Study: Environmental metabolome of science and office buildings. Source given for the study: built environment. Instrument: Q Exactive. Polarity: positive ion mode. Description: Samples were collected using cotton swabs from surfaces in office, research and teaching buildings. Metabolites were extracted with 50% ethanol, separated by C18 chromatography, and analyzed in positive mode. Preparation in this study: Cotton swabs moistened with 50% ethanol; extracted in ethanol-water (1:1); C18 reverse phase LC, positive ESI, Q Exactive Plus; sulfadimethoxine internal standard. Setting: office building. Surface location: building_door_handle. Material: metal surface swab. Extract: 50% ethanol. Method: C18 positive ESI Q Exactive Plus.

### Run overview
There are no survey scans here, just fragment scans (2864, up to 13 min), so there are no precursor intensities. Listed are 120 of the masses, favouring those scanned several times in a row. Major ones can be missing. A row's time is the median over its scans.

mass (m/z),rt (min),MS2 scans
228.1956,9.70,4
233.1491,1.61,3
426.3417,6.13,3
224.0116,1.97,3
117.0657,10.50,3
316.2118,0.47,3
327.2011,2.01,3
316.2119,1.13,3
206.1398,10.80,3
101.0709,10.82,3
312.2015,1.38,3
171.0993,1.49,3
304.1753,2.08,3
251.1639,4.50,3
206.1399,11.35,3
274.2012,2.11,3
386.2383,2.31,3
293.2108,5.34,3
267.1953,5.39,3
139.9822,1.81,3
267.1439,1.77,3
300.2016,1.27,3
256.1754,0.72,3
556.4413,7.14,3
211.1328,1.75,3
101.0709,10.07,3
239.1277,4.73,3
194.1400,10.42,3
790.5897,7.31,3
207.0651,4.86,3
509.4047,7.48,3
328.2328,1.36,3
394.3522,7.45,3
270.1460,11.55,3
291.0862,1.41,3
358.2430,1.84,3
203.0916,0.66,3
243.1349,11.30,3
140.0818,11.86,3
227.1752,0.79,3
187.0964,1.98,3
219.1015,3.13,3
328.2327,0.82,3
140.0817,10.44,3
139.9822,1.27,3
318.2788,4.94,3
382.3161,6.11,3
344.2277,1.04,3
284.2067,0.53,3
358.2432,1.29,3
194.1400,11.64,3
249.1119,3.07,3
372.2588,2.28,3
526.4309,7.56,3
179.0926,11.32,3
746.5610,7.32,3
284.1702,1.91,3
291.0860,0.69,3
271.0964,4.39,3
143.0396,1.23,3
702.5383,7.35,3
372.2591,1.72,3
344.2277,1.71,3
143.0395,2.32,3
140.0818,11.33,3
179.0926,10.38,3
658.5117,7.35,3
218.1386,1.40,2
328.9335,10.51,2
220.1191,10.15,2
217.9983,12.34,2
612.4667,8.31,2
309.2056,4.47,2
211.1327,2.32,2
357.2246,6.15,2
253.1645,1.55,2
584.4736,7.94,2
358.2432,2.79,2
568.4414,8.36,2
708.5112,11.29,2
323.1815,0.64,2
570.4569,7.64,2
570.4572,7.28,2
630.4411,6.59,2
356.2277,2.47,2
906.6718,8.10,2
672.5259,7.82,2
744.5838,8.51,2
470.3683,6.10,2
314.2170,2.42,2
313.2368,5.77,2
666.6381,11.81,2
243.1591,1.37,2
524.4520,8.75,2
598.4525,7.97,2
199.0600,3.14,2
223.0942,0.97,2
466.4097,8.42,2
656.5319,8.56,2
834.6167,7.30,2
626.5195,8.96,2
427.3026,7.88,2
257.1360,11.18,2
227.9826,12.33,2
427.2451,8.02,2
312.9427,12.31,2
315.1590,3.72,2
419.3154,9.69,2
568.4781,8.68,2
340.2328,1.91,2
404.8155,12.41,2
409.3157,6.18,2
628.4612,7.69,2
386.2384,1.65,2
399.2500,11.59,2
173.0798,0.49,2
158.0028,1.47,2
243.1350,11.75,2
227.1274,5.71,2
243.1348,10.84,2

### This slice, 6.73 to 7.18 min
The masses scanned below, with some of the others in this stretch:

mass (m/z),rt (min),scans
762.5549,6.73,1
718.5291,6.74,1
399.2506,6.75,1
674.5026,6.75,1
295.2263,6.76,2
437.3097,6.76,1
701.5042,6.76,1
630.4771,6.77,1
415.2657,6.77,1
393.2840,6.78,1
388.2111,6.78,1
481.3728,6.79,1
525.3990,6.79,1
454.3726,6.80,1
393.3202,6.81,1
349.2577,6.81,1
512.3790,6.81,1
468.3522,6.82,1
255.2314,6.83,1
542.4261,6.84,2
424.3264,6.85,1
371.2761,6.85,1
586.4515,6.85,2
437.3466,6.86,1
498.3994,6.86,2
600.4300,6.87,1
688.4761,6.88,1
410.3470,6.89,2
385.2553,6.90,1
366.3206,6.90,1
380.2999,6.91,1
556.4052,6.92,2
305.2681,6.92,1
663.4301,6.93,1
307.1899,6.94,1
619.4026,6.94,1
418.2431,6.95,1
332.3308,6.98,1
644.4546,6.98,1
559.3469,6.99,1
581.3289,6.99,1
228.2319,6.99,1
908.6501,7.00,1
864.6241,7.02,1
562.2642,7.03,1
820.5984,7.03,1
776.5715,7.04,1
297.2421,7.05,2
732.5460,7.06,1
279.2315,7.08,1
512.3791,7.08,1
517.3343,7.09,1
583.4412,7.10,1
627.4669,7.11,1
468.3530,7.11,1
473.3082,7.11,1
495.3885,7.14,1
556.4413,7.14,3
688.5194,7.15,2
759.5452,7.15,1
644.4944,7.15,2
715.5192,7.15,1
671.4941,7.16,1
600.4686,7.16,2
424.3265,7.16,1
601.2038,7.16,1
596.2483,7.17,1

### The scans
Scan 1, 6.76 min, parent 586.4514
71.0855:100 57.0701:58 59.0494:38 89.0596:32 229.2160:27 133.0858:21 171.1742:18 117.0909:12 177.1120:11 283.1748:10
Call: [M+NH4]+ of C29H60O10; a weak lead is CCCCCCCCCCCOCCOCCOCCOCCOCCOCCOCCOCCOCCO or something close to it. Likely class: Organooxygen compounds.
Peaks:
- m/z 57.0701 C4H9+
- m/z 59.0494 C3H7O+
- m/z 71.0855 C5H11+
- m/z 89.0596 C4H9O2+
- m/z 117.0909 C6H13O2+
- m/z 133.0858 C6H13O3+
- m/z 171.1742 C11H23O+
- m/z 177.1120 C8H17O4+
- m/z 229.2160 C14H29O2+
- m/z 283.1748 C12H27O7+

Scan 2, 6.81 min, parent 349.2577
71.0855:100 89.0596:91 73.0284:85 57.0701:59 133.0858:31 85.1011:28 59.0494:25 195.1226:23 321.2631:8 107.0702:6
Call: Formula candidates: C18H37O6+ 0.84. Top candidate: [M+H]+ of C18H36O6. Under C18H37O6+: assigned product ions: 321.2631 C17H37O5+, 195.1226 C8H19O5+, 133.0858 C6H13O3+, 107.0702 C4H11O3+, 89.0596 C4H9O2+, 85.1011 C6H13+, 73.0284 C3H5O2+, 71.0855 C5H11+, 59.0494 C3H7O+, 57.0701 C4H9+.

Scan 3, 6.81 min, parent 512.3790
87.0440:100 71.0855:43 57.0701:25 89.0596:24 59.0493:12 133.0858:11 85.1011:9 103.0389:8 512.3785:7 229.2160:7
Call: Ion C25H54NO9+, likely [M+NH4]+ of C25H50O9; structure open. A better scan would help confirm this.
Peaks:
- m/z 57.0701 C4H9+
- m/z 59.0493 C3H7O+
- m/z 71.0855 C5H11+
- m/z 85.1011 C6H13+
- m/z 87.0440 C4H7O2+
- m/z 89.0596 C4H9O2+
- m/z 103.0389 C4H7O3+
- m/z 133.0858 C6H13O3+
- m/z 229.2160 C14H29O2+
- m/z 512.3785 C25H54NO9+ precursor
Possible structures for C25H50O9 [M+NH4]+ (probability):
- CCCCCCCCCCCOCCOCCOCCOCCOCCOCCOCC(=O)O, p=0.35
- not listed, p=0.65

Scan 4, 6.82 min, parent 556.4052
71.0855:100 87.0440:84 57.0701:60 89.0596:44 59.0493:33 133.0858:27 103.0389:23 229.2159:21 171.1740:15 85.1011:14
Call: Ion C27H58NO10+, likely [M+NH4]+ of C27H54O10; structure open. A better scan would help confirm this.
Peaks:
- m/z 57.0701 C4H9+
- m/z 59.0493 C3H7O+
- m/z 71.0855 C5H11+
- m/z 85.1011 C6H13+
- m/z 87.0440 C4H7O2+
- m/z 89.0596 C4H9O2+
- m/z 103.0389 C4H7O3+
- m/z 133.0858 C6H13O3+
- m/z 171.1740 C11H23O+
- m/z 229.2159 C14H29O2+

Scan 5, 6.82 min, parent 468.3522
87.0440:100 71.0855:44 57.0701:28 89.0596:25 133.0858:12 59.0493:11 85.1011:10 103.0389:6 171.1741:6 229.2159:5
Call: Best ion formula, uncertain: C23H50NO8+.
Peaks:
- m/z 57.0701 C4H9+
- m/z 59.0493 C3H7O+
- m/z 71.0855 C5H11+
- m/z 85.1011 C6H13+
- m/z 87.0440 C4H7O2+
- m/z 89.0596 C4H9O2+
- m/z 103.0389 C4H7O3+
- m/z 133.0858 C6H13O3+
- m/z 171.1741 C11H23O+
- m/z 229.2159 C14H29O2+

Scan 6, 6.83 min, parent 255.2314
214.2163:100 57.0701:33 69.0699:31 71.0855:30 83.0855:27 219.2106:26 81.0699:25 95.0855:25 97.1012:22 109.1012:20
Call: Composition C16H31O2+; not identified further. Likely class: Fatty Acyls.
Peaks:
- m/z 57.0701 C4H9+
- m/z 69.0699 C5H9+
- m/z 71.0855 C5H11+
- m/z 81.0699 C6H9+
- m/z 83.0855 C6H11+
- m/z 95.0855 C7H11+
- m/z 97.1012 C7H13+
- m/z 109.1012 C8H13+
- m/z 219.2106 C16H27+ loss of 2 H2O

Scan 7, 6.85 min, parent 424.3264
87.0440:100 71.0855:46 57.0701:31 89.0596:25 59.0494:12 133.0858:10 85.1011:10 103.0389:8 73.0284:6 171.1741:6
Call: Best ion formula, uncertain: C21H46NO7+.
Peaks:
- m/z 57.0701 C4H9+
- m/z 59.0494 C3H7O+
- m/z 71.0855 C5H11+
- m/z 73.0284 C3H5O2+
- m/z 85.1011 C6H13+
- m/z 87.0440 C4H7O2+
- m/z 89.0596 C4H9O2+
- m/z 103.0389 C4H7O3+
- m/z 133.0858 C6H13O3+
- m/z 171.1741 C11H23O+

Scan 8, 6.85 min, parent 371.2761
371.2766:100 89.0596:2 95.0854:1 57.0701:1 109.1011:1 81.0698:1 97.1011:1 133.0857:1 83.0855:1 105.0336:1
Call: Ion C19H40NaO5+, likely [M+Na]+ of C19H40O5; structure open. Likely class: Organooxygen compounds. This ion alone may not settle the call.
Peaks:
- m/z 57.0701 C4H9+
- m/z 81.0698 C6H9+
- m/z 83.0855 C6H11+
- m/z 95.0854 C7H11+
- m/z 97.1011 C7H13+
- m/z 109.1011 C8H13+
- m/z 371.2766 C19H40NaO5+ precursor

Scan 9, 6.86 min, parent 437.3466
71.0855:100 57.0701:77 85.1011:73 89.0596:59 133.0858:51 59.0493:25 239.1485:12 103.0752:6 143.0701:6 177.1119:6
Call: [M+H]+ of C23H48O7; a weak lead is CCCCCCCCCCCOCCOCCOCCOCCOCCOCCO or something close to it. Likely class: Organooxygen compounds.
Peaks:
- m/z 57.0701 C4H9+
- m/z 59.0493 C3H7O+
- m/z 71.0855 C5H11+
- m/z 85.1011 C6H13+
- m/z 89.0596 C4H9O2+
- m/z 103.0752 C5H11O2+
- m/z 133.0858 C6H13O3+
- m/z 143.0701 C7H11O3+
- m/z 177.1119 C8H17O4+
- m/z 239.1485 C10H23O6+

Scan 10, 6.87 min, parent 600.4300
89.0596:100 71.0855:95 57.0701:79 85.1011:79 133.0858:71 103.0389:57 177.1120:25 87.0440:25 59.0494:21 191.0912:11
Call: Ion C29H62NO11+, likely [M+NH4]+ of C29H58O11; structure open. Likely class: Carboxylic acids and derivatives.
Peaks:
- m/z 57.0701 C4H9+
- m/z 59.0494 C3H7O+
- m/z 71.0855 C5H11+
- m/z 85.1011 C6H13+
- m/z 87.0440 C4H7O2+
- m/z 89.0596 C4H9O2+
- m/z 103.0389 C4H7O3+
- m/z 133.0858 C6H13O3+
- m/z 177.1120 C8H17O4+
- m/z 191.0912 C8H15O5+
Possible structures for C29H58O11 [M+NH4]+ (probability):
- CCCCCCCCCCOCCOCCOCCOCCOCCOCCOCCOCCOCC(=O)OC, p=0.08
- CCCCCCCCCCOCCOCCOCCOCCOCCOCCOCCOCCOCCC(=O)O, p=0.06
- not listed, p=0.86

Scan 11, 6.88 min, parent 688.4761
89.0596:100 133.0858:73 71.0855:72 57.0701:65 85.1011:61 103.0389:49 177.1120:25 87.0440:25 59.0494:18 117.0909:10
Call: Low-mass fragments fit 133.0858 C6H13O3+, 117.0909 C6H13O2+, 103.0389 C4H7O3+, 89.0596 C4H9O2+, 87.0440 C4H7O2+, 85.1011 C6H13+, 71.0855 C5H11+, 59.0494 C3H7O+, 57.0701 C4H9+. Possible markers: 133.0858 (polyethylene glycol unit), 89.0596 (polyethylene glycol unit). Formula candidates: C40H66NO8+ 0.20.

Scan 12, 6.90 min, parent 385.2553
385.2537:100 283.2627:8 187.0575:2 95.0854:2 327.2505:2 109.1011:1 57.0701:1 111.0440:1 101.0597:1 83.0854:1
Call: Ion C19H38NaO6+, likely [M+Na]+ of C19H38O6; structure open. This ion alone may not settle the call.
Peaks:
- m/z 57.0701 C4H9+
- m/z 83.0854 C6H11+
- m/z 95.0854 C7H11+
- m/z 101.0597 C5H9O2+
- m/z 109.1011 C8H13+
- m/z 111.0440 C6H7O2+
- m/z 187.0575 C6H12NaO5+
- m/z 283.2627 C18H35O2+
- m/z 327.2505 C17H36NaO4+ loss of C2H2O2
- m/z 385.2537 C19H38NaO6+ precursor

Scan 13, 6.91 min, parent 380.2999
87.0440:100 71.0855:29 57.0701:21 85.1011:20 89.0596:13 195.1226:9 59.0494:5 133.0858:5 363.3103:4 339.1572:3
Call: Comes out with scan 12, and together they fit one molecule, C19H38O6, as [M+Na]+ there and [M+NH4]+ here. That would make the ion C19H42NO6+.
Peaks:
- m/z 57.0701 C4H9+
- m/z 59.0494 C3H7O+
- m/z 71.0855 C5H11+
- m/z 85.1011 C6H13+
- m/z 87.0440 C4H7O2+
- m/z 89.0596 C4H9O2+
- m/z 133.0858 C6H13O3+
- m/z 195.1226 C8H19O5+

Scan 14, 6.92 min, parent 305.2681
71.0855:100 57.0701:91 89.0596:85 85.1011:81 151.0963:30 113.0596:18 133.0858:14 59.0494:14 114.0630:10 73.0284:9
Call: [M+H]+ of C17H36O4; a weak lead is 2-[2-(2-undecoxyethoxy)ethoxy]ethanol, CCCCCCCCCCCOCCOCCOCCO or something close to it. Likely class: Organooxygen compounds.
Peaks:
- m/z 57.0701 C4H9+
- m/z 59.0494 C3H7O+
- m/z 71.0855 C5H11+
- m/z 73.0284 C3H5O2+
- m/z 85.1011 C6H13+
- m/z 113.0596 C6H9O2+
- m/z 151.0963 C6H15O4+

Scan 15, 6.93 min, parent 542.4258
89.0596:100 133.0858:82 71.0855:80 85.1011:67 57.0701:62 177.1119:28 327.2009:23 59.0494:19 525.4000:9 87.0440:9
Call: [M+NH4]+ of C27H56O9; a weak lead is CCCCCCCCCCOCC(C)OCCOCCOCCOCCOCCOCCOCCO or something close to it. Likely class: Organooxygen compounds.
Peaks:
- m/z 57.0701 C4H9+
- m/z 59.0494 C3H7O+
- m/z 71.0855 C5H11+
- m/z 85.1011 C6H13+
- m/z 87.0440 C4H7O2+
- m/z 89.0596 C4H9O2+
- m/z 133.0858 C6H13O3+
- m/z 177.1119 C8H17O4+
- m/z 327.2009 C14H31O8+
- m/z 525.4000 C27H57O9+ loss of NH3
Possible structures for C27H56O9 [M+NH4]+ (probability):
- CCCCCCCCCCOCC(C)OCCOCCOCCOCCOCCOCCOCCO, p=0.39
- CCCCCCCCCCOCCCOCCOCCOCCOCCOCCOCCOCCO (in silico), p=0.04
- CCCCCCCCCCCOCCOCCOCCOCCOCCOCCOCCOCCO, p=0.03
- not listed, p=0.54

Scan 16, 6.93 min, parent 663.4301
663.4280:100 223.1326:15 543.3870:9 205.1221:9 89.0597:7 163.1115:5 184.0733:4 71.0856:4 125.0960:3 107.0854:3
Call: Best ion formula, uncertain: C32H64NaO12+. This ion alone may not settle the call.
Peaks:
- m/z 71.0856 C5H11+
- m/z 89.0597 C4H9O2+
- m/z 107.0854 C8H11+
- m/z 125.0960 C8H13O+
- m/z 163.1115 C11H15O+
- m/z 205.1221 C13H17O2+
- m/z 223.1326 C13H19O3+
- m/z 543.3870 C28H56NaO8+
- m/z 663.4280 C32H64NaO12+ precursor

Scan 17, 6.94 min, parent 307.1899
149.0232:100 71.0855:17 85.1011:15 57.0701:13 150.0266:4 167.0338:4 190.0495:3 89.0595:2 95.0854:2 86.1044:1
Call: Ion C18H27O4+, likely [M+H]+ of C18H26O4; structure open. Likely class: Benzene and substituted derivatives.
Peaks:
- m/z 57.0701 C4H9+
- m/z 71.0855 C5H11+
- m/z 85.1011 C6H13+
- m/z 149.0232 C8H5O3+
Possible structures for C18H26O4 [M+H]+ (probability):
- Monoisodecyl phthalate, CC(C)CCCCCCCOC(=O)c1ccccc1C(=O)O, p=0.11
- not listed, p=0.89

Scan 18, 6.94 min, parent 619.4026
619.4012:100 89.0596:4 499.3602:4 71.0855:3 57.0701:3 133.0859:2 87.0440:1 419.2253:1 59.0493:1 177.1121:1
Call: [M+Na]+ of C30H60O11; a weak lead is CCCCCCCCCCCC(=O)OCCOCCOCCOCCOCCOCCOCCOCCOCCO or something close to it. This ion alone may not settle the call.
Peaks:
- m/z 57.0701 C4H9+
- m/z 59.0493 C3H7O+
- m/z 71.0855 C5H11+
- m/z 87.0440 C4H7O2+
- m/z 89.0596 C4H9O2+
- m/z 133.0859 C6H13O3+
- m/z 177.1121 C8H17O4+
- m/z 419.2253 C18H36NaO9+
- m/z 499.3602 C26H52NaO7+
- m/z 619.4012 C30H60NaO11+ precursor

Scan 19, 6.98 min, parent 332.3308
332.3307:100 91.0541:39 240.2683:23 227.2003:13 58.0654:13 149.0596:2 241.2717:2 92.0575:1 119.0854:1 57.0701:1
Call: Likely Benzyl-dimethyl-tetradecylammonium, CCCCCCCCCCCCCC[N+](C)(C)Cc1ccccc1 or a close isomer (C23H42N, [M]+). Likely class: Benzene and substituted derivatives.
Peaks:
- m/z 58.0654 C3H8N+
- m/z 91.0541 C7H7+
- m/z 240.2683 C16H34N+ loss of C7H8
- m/z 332.3307 C23H42N+ precursor

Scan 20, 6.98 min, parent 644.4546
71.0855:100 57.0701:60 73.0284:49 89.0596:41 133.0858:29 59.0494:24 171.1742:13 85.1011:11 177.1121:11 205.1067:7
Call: Low-mass fragments fit 171.1742 C11H23O+, 133.0858 C6H13O3+, 89.0596 C4H9O2+, 85.1011 C6H13+, 73.0284 C3H5O2+, 71.0855 C5H11+, 59.0494 C3H7O+, 57.0701 C4H9+. Possible markers: 133.0858 (polyethylene glycol unit), 89.0596 (polyethylene glycol unit). Formula candidates: C35H66NO7S+ 0.08.

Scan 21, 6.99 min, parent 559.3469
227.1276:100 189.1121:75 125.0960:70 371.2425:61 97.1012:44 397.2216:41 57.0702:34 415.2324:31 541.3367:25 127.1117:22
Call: Best ion formula, uncertain: C29H51O10+.
Peaks:
- m/z 57.0702 C4H9+
- m/z 97.1012 C7H13+
- m/z 125.0960 C8H13O+
- m/z 127.1117 C8H15O+
- m/z 189.1121 C9H17O4+
- m/z 227.1276 C12H19O4+
- m/z 371.2425 C20H35O6+
- m/z 397.2216 C21H33O7+
- m/z 415.2324 C21H35O8+
- m/z 541.3367 C29H49O9+ loss of H2O

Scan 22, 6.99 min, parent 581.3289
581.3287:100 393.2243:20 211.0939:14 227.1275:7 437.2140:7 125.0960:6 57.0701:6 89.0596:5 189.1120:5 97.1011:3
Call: Best ion formula, uncertain: C29H50NaO10+.
Peaks:
- m/z 57.0701 C4H9+
- m/z 89.0596 C4H9O2+
- m/z 97.1011 C7H13+
- m/z 125.0960 C8H13O+
- m/z 189.1120 C9H17O4+
- m/z 211.0939 C9H16NaO4+
- m/z 227.1275 C12H19O4+
- m/z 393.2243 C20H34NaO6+
- m/z 437.2140 C21H34NaO8+
- m/z 581.3287 C29H50NaO10+ precursor

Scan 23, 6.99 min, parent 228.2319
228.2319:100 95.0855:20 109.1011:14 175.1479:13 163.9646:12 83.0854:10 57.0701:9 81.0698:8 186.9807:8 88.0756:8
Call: Best ion formula, uncertain: C14H30NO+.
Peaks:
- m/z 57.0701 C4H9+
- m/z 81.0698 C6H9+
- m/z 83.0854 C6H11+
- m/z 88.0756 C4H10NO+
- m/z 95.0855 C7H11+
- m/z 109.1011 C8H13+
- m/z 228.2319 C14H30NO+ precursor
Possible structures for C14H29NO [M+H]+ (probability):
- N-dodecylacetamide, CCCCCCCCCCCCNC(C)=O, p=0.07
- Tetradecanamide, CCCCCCCCCCCCCC(N)=O, p=0.04
- not listed, p=0.89

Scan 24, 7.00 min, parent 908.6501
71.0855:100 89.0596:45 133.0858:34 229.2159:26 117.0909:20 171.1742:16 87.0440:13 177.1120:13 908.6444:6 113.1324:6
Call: [M+NH4]+ of C44H90O17; a weak lead is CCCCCCCCCCCCOCCOCCOCCOCCOCCOCCOCCOCCOCCOCCOCCOCCOCCOCCOCCOCCO or something close to it. A better scan would help confirm this.
Peaks:
- m/z 71.0855 C5H11+
- m/z 87.0440 C4H7O2+
- m/z 89.0596 C4H9O2+
- m/z 113.1324 C8H17+
- m/z 117.0909 C6H13O2+
- m/z 133.0858 C6H13O3+
- m/z 171.1742 C11H23O+
- m/z 177.1120 C8H17O4+
- m/z 229.2159 C14H29O2+
- m/z 908.6444 C44H94NO17+ precursor
Possible structures for C44H90O17 [M+NH4]+ (probability):
- CCCCCCCCCCCCOCCOCCOCCOCCOCCOCCOCCOCCOCCOCCOCCOCCOCCOCCOCCOCCO, p=0.18
- not listed, p=0.82

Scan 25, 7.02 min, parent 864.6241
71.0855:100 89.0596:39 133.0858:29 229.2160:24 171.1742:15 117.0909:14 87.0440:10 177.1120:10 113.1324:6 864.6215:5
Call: Ion C42H90NO16+, likely [M+NH4]+ of C42H86O16; structure open. Likely class: Organooxygen compounds. A better scan would help confirm this.
Peaks:
- m/z 71.0855 C5H11+
- m/z 87.0440 C4H7O2+
- m/z 89.0596 C4H9O2+
- m/z 113.1324 C8H17+
- m/z 117.0909 C6H13O2+
- m/z 133.0858 C6H13O3+
- m/z 171.1742 C11H23O+
- m/z 177.1120 C8H17O4+
- m/z 229.2160 C14H29O2+
- m/z 864.6215 C42H90NO16+ precursor

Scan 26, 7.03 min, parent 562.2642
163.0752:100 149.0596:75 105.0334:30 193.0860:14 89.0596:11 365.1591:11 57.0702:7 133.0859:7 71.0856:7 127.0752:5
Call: Ion C29H40NO10+, likely [M+NH4]+ of C29H36O10; structure open. Likely class: Benzene and substituted derivatives.
Peaks:
- m/z 57.0702 C4H9+
- m/z 71.0856 C5H11+
- m/z 89.0596 C4H9O2+
- m/z 105.0334 C7H5O+
- m/z 127.0752 C7H11O2+
- m/z 133.0859 C6H13O3+
- m/z 149.0596 C9H9O2+
- m/z 163.0752 C10H11O2+
- m/z 193.0860 C11H13O3+
- m/z 365.1591 C19H25O7+

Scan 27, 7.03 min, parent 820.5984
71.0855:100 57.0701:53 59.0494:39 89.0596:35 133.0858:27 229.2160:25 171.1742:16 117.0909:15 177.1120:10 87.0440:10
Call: Ion C40H86NO15+, likely [M+NH4]+ of C40H82O15; structure open.
Peaks:
- m/z 57.0701 C4H9+
- m/z 59.0494 C3H7O+
- m/z 71.0855 C5H11+
- m/z 87.0440 C4H7O2+
- m/z 89.0596 C4H9O2+
- m/z 117.0909 C6H13O2+
- m/z 133.0858 C6H13O3+
- m/z 171.1742 C11H23O+
- m/z 177.1120 C8H17O4+
- m/z 229.2160 C14H29O2+
Possible structures for C40H82O15 [M+NH4]+ (probability):
- CCCCCCCCOCC(C)OCC(C)OCC(C)OCC(C)OCCOCCOCCOCCOCCOCCOCCOCCOCCOCCO (in silico), p=0.21
- not listed, p=0.79

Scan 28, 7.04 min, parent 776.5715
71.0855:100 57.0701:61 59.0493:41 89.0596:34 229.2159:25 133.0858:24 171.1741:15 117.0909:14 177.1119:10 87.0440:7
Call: Best ion formula, uncertain: C38H82NO14+.
Peaks:
- m/z 57.0701 C4H9+
- m/z 59.0493 C3H7O+
- m/z 71.0855 C5H11+
- m/z 87.0440 C4H7O2+
- m/z 89.0596 C4H9O2+
- m/z 117.0909 C6H13O2+
- m/z 133.0858 C6H13O3+
- m/z 171.1741 C11H23O+
- m/z 177.1119 C8H17O4+
- m/z 229.2159 C14H29O2+
Possible structures for C38H78O14 [M+NH4]+ (probability):
- CCCCCCCCOCC(C)OCC(C)OCC(C)OCC(C)OCCOCCOCCOCCOCCOCCOCCOCCOCCO (in silico), p=0.22
- not listed, p=0.78

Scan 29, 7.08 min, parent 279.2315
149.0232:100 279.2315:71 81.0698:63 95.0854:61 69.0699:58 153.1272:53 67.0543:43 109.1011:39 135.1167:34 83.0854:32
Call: Composition C18H31O2+; not identified further. Likely class: Fatty Acyls.
Peaks:
- m/z 67.0543 C5H7+
- m/z 69.0699 C5H9+
- m/z 81.0698 C6H9+
- m/z 83.0854 C6H11+
- m/z 95.0854 C7H11+
- m/z 109.1011 C8H13+
- m/z 135.1167 C10H15+
- m/z 153.1272 C10H17O+
- m/z 279.2315 C18H31O2+ precursor

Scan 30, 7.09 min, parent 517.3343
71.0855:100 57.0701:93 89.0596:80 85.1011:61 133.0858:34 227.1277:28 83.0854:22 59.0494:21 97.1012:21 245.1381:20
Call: Ion C25H50NaO9+, likely [M+Na]+ of C25H50O9; structure open. Likely class: Carboxylic acids and derivatives. This ion alone may not settle the call.
Peaks:
- m/z 57.0701 C4H9+
- m/z 59.0494 C3H7O+
- m/z 71.0855 C5H11+
- m/z 83.0854 C6H11+
- m/z 85.1011 C6H13+
- m/z 89.0596 C4H9O2+
- m/z 97.1012 C7H13+
- m/z 133.0858 C6H13O3+
- m/z 227.1277 C12H19O4+
- m/z 245.1381 C12H21O5+

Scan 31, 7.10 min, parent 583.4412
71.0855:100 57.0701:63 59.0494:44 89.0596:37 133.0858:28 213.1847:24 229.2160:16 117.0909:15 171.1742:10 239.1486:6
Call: Composition C30H63O10+; not identified further. Likely class: Organooxygen compounds.
Peaks:
- m/z 57.0701 C4H9+
- m/z 59.0494 C3H7O+
- m/z 71.0855 C5H11+
- m/z 89.0596 C4H9O2+
- m/z 117.0909 C6H13O2+
- m/z 133.0858 C6H13O3+
- m/z 171.1742 C11H23O+
- m/z 213.1847 C13H25O2+
- m/z 229.2160 C14H29O2+
- m/z 239.1486 C10H23O6+

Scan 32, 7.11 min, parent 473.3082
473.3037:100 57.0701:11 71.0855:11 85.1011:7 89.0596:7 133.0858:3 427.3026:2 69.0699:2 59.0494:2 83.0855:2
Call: Mass differences fit CH2O2 to 427.3026. Low-mass fragments fit 133.0858 C6H13O3+, 89.0596 C4H9O2+, 85.1011 C6H13+, 83.0855 C6H11+, 71.0855 C5H11+, 69.0699 C5H9+, 59.0494 C3H7O+, 57.0701 C4H9+. Possible markers: 133.0858 (polyethylene glycol unit), 89.0596 (polyethylene glycol unit).

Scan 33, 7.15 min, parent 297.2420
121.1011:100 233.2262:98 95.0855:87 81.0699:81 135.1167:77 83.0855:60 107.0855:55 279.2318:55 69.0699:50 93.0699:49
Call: Composition C18H33O3+; not identified further.
Peaks:
- m/z 69.0699 C5H9+
- m/z 81.0699 C6H9+
- m/z 83.0855 C6H11+
- m/z 93.0699 C7H9+
- m/z 95.0855 C7H11+
- m/z 107.0855 C8H11+
- m/z 121.1011 C9H13+
- m/z 135.1167 C10H15+
- m/z 233.2262 C17H29+ loss of CH2O2 + H2O
- m/z 279.2318 C18H31O2+ loss of H2O

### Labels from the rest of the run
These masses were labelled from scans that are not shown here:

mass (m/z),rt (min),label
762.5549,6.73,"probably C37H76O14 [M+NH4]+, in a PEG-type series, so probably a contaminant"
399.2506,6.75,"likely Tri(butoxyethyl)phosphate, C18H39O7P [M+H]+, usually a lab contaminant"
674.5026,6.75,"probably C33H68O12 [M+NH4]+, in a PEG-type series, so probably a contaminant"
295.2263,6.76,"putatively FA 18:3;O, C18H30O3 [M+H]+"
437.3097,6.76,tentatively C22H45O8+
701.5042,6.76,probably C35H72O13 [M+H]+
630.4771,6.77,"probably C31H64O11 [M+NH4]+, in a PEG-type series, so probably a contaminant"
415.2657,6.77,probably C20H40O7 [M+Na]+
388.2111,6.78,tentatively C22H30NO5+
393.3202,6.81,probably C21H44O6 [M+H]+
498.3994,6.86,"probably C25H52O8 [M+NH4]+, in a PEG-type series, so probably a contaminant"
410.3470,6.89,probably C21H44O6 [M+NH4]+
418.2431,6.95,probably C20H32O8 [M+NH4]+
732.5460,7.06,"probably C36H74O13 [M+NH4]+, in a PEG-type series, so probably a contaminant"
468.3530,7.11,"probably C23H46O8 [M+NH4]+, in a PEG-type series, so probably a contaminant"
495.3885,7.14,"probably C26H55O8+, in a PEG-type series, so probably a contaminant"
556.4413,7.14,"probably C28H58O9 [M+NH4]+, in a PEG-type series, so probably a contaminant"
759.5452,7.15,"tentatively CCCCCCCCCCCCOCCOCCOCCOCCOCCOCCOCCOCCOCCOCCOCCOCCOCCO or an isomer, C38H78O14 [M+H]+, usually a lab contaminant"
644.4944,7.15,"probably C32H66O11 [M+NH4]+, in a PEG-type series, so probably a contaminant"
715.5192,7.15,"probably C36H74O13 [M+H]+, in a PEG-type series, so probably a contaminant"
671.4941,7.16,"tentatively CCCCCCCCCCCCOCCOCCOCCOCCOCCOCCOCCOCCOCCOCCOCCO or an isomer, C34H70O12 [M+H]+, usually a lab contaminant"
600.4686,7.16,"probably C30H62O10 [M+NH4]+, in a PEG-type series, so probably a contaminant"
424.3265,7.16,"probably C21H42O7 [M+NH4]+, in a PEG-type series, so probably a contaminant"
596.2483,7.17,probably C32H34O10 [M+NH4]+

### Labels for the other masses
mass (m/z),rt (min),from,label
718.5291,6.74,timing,probably [M+NH4]+ of the molecule that gives 701.5042 (C35H72O13)
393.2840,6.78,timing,probably [M+H]+ of the molecule that gives 415.2657 (C20H40O7)
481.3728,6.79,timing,"probably [M+H]+ of the molecule that gives 498.3994 (C25H52O8), in a PEG-type series, so probably a contaminant"
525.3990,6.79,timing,"probably [M+H]+ of the molecule that gives 542.4261 (tentatively CCCCCCCCCCOCC(C)OCCOCCOCCOCCOCCOCCOCCO or an isomer), usually a lab contaminant"
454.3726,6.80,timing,"probably [M+NH4]+ of the molecule that gives 437.3466 (tentatively CCCCCCCCCCCOCCOCCOCCOCCOCCOCCO or an isomer), usually a lab contaminant"
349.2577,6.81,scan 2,unknown
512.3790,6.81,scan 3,"probably C25H50O9 [M+NH4]+, in a PEG-type series, so probably a contaminant"
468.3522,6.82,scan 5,"tentatively C23H50NO8+, in a PEG-type series, so probably a contaminant"
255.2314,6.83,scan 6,C16H31O2+
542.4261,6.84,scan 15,"tentatively CCCCCCCCCCOCC(C)OCCOCCOCCOCCOCCOCCOCCO or an isomer, C27H56O9 [M+NH4]+, usually a lab contaminant"
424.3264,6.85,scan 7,"tentatively C21H46NO7+, in a PEG-type series, so probably a contaminant"
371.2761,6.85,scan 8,probably C19H40O5 [M+Na]+
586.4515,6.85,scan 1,"tentatively CCCCCCCCCCCOCCOCCOCCOCCOCCOCCOCCOCCOCCO or an isomer, C29H60O10 [M+NH4]+, usually a lab contaminant"
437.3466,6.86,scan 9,"tentatively CCCCCCCCCCCOCCOCCOCCOCCOCCOCCO or an isomer, C23H48O7 [M+H]+, usually a lab contaminant"
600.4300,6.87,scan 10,"probably C29H58O11 [M+NH4]+, in a PEG-type series, so probably a contaminant"
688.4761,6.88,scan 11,unknown
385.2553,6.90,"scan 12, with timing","probably [M+Na]+ of the molecule that gives 380.2999 (C19H38O6), in a PEG-type series, so probably a contaminant"
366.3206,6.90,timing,probably [M+NH4]+ of the molecule that gives 371.2761 (C19H40O5)
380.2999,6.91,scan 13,"probably C19H38O6 [M+NH4]+, in a PEG-type series, so probably a contaminant"
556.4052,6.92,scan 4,"probably C27H54O10 [M+NH4]+, in a PEG-type series, so probably a contaminant"
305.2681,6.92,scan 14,"tentatively 2-[2-(2-undecoxyethoxy)ethoxy]ethanol or an isomer, C17H36O4 [M+H]+, usually a lab contaminant"
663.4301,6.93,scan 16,tentatively C32H64NaO12+
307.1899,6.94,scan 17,probably C18H26O4 [M+H]+
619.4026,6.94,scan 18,"tentatively CCCCCCCCCCCC(=O)OCCOCCOCCOCCOCCOCCOCCOCCOCCO or an isomer, C30H60O11 [M+Na]+, usually a lab contaminant"
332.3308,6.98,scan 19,"likely Benzyl-dimethyl-tetradecylammonium or an isomer, C23H42N [M]+, usually a lab contaminant"
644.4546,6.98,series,"probably a PEG-type polymer or detergent, in a series 44.026 Da apart in neutral mass"
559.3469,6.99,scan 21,tentatively C29H51O10+
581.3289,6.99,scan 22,tentatively C29H50NaO10+
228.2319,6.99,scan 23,tentatively C14H30NO+
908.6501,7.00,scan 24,"tentatively CCCCCCCCCCCCOCCOCCOCCOCCOCCOCCOCCOCCOCCOCCOCCOCCOCCOCCOCCOCCO or an isomer, C44H90O17 [M+NH4]+, usually a lab contaminant"
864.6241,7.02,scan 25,"probably C42H86O16 [M+NH4]+, in a PEG-type series, so probably a contaminant"
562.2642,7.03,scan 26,probably C29H36O10 [M+NH4]+
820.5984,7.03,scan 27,"probably C40H82O15 [M+NH4]+, in a PEG-type series, so probably a contaminant"
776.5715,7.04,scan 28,"tentatively C38H82NO14+, in a PEG-type series, so probably a contaminant"
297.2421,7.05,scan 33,C18H33O3+
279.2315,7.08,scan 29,C18H31O2+
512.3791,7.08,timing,probably [M+NH4]+ of the molecule that gives 517.3343 (C25H50O9)
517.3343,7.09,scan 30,probably C25H50O9 [M+Na]+
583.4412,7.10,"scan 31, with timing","probably [M+H]+ of the molecule that gives 600.4686 (C30H62O10), in a PEG-type series, so probably a contaminant"
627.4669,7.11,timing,"probably [M+H]+ of the molecule that gives 644.4944 (C32H66O11), in a PEG-type series, so probably a contaminant"
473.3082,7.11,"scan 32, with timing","probably [M+Na]+ of the molecule that gives 468.3530 (C23H46O8), in a PEG-type series, so probably a contaminant"
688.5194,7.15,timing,"probably [M+NH4]+ of the molecule that gives 671.4941 (C34H70O12), usually a lab contaminant"
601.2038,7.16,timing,probably [M+Na]+ of the molecule that gives 596.2483 (C32H34O10)

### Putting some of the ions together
- At 6.76 min, 2 masses probably come from one molecule, C35H72O13: 701.5042 [M+H]+ and 718.5291 [M+NH4]+.
- At 6.77 min, 2 masses probably come from one molecule, C20H40O7: 415.2657 [M+Na]+ and 393.2840 [M+H]+.
- At 6.84 min, 2 masses probably come from one molecule, tentatively CCCCCCCCCCOCC(C)OCCOCCOCCOCCOCCOCCOCCO or an isomer (C27H56O9), usually a lab contaminant: 542.4261 [M+NH4]+ and 525.3990 [M+H]+.
- At 6.85 min, 2 masses probably come from one molecule, C19H40O5: 371.2761 [M+Na]+ and 366.3206 [M+NH4]+.
- At 6.86 min, 2 masses probably come from one molecule, tentatively CCCCCCCCCCCOCCOCCOCCOCCOCCOCCO or an isomer (C23H48O7), usually a lab contaminant: 437.3466 [M+H]+ and 454.3726 [M+NH4]+.
- At 6.86 min, 2 masses probably come from one molecule, C25H52O8, in a PEG-type series, so probably a contaminant: 498.3994 [M+NH4]+ and 481.3728 [M+H]+.
- At 6.91 min, 2 masses probably come from one molecule, C19H38O6, in a PEG-type series, so probably a contaminant: 380.2999 [M+NH4]+ and 385.2553 [M+Na]+.
- At 7.09 min, 2 masses probably come from one molecule, C25H50O9: 517.3343 [M+Na]+ and 512.3791 [M+NH4]+.
- At 7.11 min, 2 masses probably come from one molecule, C23H46O8, in a PEG-type series, so probably a contaminant: 468.3530 [M+NH4]+ and 473.3082 [M+Na]+.
- At 7.15 min, 2 masses probably come from one molecule, C32H66O11, in a PEG-type series, so probably a contaminant: 644.4944 [M+NH4]+ and 627.4669 [M+H]+.
- At 7.16 min, 2 masses probably come from one molecule, tentatively CCCCCCCCCCCCOCCOCCOCCOCCOCCOCCOCCOCCOCCOCCOCCO or an isomer (C34H70O12), usually a lab contaminant: 671.4941 [M+H]+ and 688.5194 [M+NH4]+.
- At 7.16 min, 2 masses probably come from one molecule, C30H62O10, in a PEG-type series, so probably a contaminant: 600.4686 [M+NH4]+ and 583.4412 [M+H]+.
- At 7.17 min, 2 masses probably come from one molecule, C32H34O10: 596.2483 [M+NH4]+ and 601.2038 [M+Na]+.